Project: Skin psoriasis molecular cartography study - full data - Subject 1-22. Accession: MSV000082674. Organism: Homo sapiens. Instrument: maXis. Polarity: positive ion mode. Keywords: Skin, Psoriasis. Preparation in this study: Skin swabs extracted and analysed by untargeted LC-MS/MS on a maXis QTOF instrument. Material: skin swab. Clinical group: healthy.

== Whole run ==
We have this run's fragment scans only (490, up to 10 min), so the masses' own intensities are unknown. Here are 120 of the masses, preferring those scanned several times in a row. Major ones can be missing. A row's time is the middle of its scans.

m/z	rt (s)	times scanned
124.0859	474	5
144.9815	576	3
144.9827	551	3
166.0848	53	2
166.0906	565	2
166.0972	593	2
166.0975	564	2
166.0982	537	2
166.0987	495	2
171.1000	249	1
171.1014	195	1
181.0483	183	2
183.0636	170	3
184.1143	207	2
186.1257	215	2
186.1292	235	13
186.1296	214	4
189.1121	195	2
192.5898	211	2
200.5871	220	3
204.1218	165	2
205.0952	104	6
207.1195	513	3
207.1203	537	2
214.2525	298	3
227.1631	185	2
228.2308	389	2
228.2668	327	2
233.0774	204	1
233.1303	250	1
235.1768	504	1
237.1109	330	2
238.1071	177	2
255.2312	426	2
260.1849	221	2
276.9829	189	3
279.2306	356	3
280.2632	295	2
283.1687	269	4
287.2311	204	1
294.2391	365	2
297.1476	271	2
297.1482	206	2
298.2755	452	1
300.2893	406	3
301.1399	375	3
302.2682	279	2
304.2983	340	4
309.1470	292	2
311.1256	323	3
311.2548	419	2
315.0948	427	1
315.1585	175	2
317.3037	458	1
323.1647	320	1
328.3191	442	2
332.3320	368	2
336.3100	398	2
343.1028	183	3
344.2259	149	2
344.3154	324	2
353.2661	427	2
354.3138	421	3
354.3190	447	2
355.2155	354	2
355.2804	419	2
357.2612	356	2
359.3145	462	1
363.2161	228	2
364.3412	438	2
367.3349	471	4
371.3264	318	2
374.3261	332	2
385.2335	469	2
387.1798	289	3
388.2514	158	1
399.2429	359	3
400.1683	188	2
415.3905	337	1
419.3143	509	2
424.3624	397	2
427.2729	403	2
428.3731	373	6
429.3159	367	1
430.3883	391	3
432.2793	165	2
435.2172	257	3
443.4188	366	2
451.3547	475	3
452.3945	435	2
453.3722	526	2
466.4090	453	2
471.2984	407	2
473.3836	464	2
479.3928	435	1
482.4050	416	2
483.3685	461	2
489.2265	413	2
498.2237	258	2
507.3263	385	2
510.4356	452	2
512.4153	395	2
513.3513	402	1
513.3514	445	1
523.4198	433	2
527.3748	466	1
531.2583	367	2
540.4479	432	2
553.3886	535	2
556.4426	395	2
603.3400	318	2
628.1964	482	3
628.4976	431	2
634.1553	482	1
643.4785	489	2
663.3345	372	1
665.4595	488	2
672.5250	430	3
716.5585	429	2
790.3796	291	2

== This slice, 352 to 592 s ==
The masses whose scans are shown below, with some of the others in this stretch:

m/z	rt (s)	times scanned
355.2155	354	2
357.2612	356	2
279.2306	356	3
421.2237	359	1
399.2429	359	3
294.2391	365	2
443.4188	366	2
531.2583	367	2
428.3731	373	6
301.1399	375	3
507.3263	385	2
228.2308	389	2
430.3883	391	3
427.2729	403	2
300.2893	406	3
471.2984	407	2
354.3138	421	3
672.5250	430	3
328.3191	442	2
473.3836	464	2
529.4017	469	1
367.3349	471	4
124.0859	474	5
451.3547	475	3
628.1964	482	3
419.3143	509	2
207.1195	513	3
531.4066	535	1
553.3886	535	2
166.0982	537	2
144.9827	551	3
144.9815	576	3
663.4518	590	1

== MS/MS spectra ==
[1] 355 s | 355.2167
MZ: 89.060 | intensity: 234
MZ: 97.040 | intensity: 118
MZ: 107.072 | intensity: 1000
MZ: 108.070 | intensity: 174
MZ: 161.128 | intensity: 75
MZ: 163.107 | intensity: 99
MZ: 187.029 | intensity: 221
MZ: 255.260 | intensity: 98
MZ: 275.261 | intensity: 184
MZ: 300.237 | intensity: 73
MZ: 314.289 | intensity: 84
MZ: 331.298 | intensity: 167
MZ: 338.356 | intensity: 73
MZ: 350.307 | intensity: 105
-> Ion formula probably C16H35O6S+. A better scan would help confirm this.

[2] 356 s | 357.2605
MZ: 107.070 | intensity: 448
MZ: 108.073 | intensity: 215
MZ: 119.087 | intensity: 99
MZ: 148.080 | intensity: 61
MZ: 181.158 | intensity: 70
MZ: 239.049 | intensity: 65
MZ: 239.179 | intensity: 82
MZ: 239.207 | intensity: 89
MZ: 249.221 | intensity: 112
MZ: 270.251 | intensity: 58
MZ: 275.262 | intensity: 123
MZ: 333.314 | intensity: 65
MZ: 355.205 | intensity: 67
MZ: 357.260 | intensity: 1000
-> Ion formula C18H38NaO5+; adduct and structure open. Another ion of the same compound would help confirm this.

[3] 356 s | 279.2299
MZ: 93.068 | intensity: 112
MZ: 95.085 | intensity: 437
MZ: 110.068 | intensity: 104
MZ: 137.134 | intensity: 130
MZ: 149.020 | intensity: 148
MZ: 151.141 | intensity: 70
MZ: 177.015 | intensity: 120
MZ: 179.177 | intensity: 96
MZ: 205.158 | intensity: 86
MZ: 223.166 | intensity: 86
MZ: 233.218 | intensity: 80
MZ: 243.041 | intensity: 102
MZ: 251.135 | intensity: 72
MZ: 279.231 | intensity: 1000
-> Ion formula C18H31O2+; adduct and structure open. A better scan would help confirm this.

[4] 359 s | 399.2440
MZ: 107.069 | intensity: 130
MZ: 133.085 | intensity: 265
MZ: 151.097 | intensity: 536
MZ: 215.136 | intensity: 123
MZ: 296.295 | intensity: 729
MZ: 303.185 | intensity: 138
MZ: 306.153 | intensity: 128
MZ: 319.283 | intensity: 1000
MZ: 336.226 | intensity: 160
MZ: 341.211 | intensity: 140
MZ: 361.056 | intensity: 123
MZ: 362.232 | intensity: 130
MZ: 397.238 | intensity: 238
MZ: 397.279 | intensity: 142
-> Ion formula probably C18H39O7S+. A better scan would help confirm this.

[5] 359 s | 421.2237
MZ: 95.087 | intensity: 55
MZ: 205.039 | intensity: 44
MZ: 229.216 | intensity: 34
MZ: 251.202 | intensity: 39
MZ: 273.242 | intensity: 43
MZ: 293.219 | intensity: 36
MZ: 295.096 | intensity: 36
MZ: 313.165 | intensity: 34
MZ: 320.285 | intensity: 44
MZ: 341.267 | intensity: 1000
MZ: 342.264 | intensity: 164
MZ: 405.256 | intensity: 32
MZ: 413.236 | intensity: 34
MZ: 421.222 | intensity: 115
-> [M+Na]+ of C18H38O7S; probably 2-[2-(2-dodecoxyethoxy)ethoxy]ethyl hydrogen sulfate, CCCCCCCCCCCCOCCOCCOCCOS(=O)(=O)O or a near isomer.

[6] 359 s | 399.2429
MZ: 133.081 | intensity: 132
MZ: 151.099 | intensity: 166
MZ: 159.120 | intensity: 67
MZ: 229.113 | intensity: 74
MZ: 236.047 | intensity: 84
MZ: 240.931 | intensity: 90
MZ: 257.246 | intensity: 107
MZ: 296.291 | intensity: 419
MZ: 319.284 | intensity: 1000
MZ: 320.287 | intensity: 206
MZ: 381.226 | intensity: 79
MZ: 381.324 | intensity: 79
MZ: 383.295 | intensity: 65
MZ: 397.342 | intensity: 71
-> Comes out with scan 5, and the two masses fit one molecule, C18H38O7S, as [M+Na]+ there and [M+H]+ here. [M+H]+ of C18H38O7S; a weak lead is 2-[2-(2-dodecoxyethoxy)ethoxy]ethyl hydrogen sulfate, CCCCCCCCCCCCOCCOCCOCCOS(=O)(=O)O or something close to it. Likely class: Organic sulfuric acids and derivatives. A better scan would help confirm this.

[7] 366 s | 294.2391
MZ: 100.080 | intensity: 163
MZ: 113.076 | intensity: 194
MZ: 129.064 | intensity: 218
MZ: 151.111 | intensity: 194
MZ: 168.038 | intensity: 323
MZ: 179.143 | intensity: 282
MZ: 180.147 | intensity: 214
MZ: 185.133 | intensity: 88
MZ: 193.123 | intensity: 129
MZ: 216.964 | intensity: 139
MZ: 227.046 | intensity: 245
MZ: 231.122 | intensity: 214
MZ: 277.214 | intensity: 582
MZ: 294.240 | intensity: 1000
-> Ion formula C16H33NNaO2+; adduct and structure open. Another ion of the same compound would help confirm this.

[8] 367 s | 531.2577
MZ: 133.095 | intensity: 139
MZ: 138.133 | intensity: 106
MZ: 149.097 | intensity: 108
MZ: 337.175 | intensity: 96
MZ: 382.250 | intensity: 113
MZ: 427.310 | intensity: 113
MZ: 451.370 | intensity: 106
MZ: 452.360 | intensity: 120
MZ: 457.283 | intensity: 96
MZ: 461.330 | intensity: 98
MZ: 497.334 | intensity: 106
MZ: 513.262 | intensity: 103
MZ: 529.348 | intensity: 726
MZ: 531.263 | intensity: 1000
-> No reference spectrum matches. No formula scored well. Fragments with one fitting formula: 149.097 C10H13O+.

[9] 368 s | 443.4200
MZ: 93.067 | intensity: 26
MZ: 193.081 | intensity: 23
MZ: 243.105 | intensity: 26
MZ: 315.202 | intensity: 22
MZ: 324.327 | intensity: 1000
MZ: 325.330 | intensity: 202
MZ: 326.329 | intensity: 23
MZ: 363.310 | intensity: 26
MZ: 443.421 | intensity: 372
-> Ion formula probably C26H55N2O3+. Likely class: Fatty Acyls.
Structure candidates for C26H55N2O3 [M]+, most likely first: CCCCCCCCCCCCCCCCCC(=O)NCCC[N+](C)(C)CC(O)CO, p=49% | not listed, p=51%

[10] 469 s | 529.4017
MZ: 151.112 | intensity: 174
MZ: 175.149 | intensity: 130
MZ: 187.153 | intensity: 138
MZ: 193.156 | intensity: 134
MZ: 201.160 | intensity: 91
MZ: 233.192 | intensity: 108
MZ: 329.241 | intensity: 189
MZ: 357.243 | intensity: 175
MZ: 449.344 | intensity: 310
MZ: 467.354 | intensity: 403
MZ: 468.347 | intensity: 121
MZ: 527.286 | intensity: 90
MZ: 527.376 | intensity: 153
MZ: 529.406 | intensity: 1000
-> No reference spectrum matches. Formula candidates: C29H57N2O4S+, score 0.10.

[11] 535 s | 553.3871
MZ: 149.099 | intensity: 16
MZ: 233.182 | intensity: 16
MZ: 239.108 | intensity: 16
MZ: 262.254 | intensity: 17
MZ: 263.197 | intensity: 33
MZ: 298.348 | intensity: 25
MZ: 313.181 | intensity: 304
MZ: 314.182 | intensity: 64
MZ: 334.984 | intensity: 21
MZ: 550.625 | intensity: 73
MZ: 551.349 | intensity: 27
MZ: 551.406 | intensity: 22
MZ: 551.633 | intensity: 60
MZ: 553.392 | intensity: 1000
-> [M+Na]+ of C30H58O5S; probably CCCCCCCCCCCCOC(=O)CCSCCC(=O)OCCCCCCC(O)CCCCC or a near isomer. Likely class: Carboxylic acids and derivatives. Another ion of the same compound would help confirm this.

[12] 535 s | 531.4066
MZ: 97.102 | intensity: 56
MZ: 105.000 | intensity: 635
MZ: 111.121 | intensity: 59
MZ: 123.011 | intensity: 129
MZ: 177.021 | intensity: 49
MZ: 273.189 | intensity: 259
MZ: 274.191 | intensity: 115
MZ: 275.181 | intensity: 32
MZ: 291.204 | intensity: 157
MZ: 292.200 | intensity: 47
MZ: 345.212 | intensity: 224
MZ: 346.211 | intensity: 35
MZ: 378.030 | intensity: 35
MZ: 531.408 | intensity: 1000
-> Comes out with scan 11, and together they fit one molecule, C30H58O5S, as [M+Na]+ there and [M+H]+ here. That would make the ion C30H59O5S+.
Structure candidates for C30H58O5S [M+H]+, most likely first: Didodecyl 3,3'-sulphinylbispropionate, CCCCCCCCCCCCOC(=O)CC[S+]([O-])CCC(=O)OCCCCCCCCCCCC, p=21% | CCCCCCCCCCCCOC(=O)CCSCCC(=O)OCCCCCCC(O)CCCCC, p=12% | not listed, p=67%

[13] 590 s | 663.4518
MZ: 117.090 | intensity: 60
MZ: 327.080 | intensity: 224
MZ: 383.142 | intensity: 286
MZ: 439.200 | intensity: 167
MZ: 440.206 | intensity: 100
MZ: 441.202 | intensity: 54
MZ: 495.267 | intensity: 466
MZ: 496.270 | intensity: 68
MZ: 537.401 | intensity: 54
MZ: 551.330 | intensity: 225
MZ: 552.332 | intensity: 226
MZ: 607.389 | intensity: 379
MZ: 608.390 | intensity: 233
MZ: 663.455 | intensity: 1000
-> Level 3: C42H63O4P | [M+H]+ | Tris(2,4-di-tert-butylphenyl)phosphate or isomer | O(c1ccc(C(C)(C)C)cc1C(C)(C)C)P(=O)(Oc1ccc(C(C)(C)C)cc1C(C)(C)C)Oc1ccc(C(C)(C)C)cc1C(C)(C)C. (Organic acids and derivatives / Organic phosphoric acids and derivatives)

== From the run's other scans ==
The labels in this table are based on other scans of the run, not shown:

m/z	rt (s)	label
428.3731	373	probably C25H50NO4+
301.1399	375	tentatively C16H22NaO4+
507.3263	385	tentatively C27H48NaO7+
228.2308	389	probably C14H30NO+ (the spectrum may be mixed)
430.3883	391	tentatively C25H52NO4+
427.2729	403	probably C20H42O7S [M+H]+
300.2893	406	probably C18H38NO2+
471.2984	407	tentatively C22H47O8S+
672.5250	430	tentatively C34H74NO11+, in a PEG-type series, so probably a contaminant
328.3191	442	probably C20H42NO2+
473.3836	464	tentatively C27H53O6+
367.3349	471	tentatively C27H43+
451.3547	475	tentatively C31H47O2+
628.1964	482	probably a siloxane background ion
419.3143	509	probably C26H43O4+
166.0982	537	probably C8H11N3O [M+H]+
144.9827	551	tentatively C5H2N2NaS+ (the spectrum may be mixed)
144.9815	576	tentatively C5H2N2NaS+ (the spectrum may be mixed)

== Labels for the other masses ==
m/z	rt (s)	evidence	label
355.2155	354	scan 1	tentatively C16H35O6S+
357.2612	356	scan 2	probably C18H38NaO5+
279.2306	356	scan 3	probably C18H31O2+
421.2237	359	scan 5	likely 2-[2-(2-dodecoxyethoxy)ethoxy]ethyl hydrogen sulfate or an isomer, C18H38O7S [M+Na]+, usually a lab contaminant
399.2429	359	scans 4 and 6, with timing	probably [M+H]+ of the molecule that gives 421.2237 (C18H38O7S), usually a lab contaminant
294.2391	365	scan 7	probably C16H33NNaO2+
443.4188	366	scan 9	tentatively C26H55N2O3+
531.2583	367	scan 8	no label
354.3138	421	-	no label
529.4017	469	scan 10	no label
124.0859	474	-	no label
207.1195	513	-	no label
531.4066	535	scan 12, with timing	probably [M+H]+ of the molecule that gives 553.3886 (likely CCCCCCCCCCCCOC(=O)CCSCCC(=O)OCCCCCCC(O)CCCCC or an isomer), usually a lab contaminant
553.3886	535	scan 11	likely CCCCCCCCCCCCOC(=O)CCSCCC(=O)OCCCCCCC(O)CCCCC or an isomer, C30H58O5S [M+Na]+, usually a lab contaminant
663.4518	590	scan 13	tentatively Tris(2,4-di-tert-butylphenyl)phosphate or an isomer, C42H63O4P [M+H]+, usually a lab contaminant

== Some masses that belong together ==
- At 359 s, 2 masses probably come from one molecule, likely 2-[2-(2-dodecoxyethoxy)ethoxy]ethyl hydrogen sulfate or an isomer (C18H38O7S), usually a lab contaminant: 421.2237 [M+Na]+ and 399.2429 [M+H]+.
- At 535 s, 2 masses probably come from one molecule, likely CCCCCCCCCCCCOC(=O)CCSCCC(=O)OCCCCCCC(O)CCCCC or an isomer (C30H58O5S), usually a lab contaminant: 553.3886 [M+Na]+ and 531.4066 [M+H]+.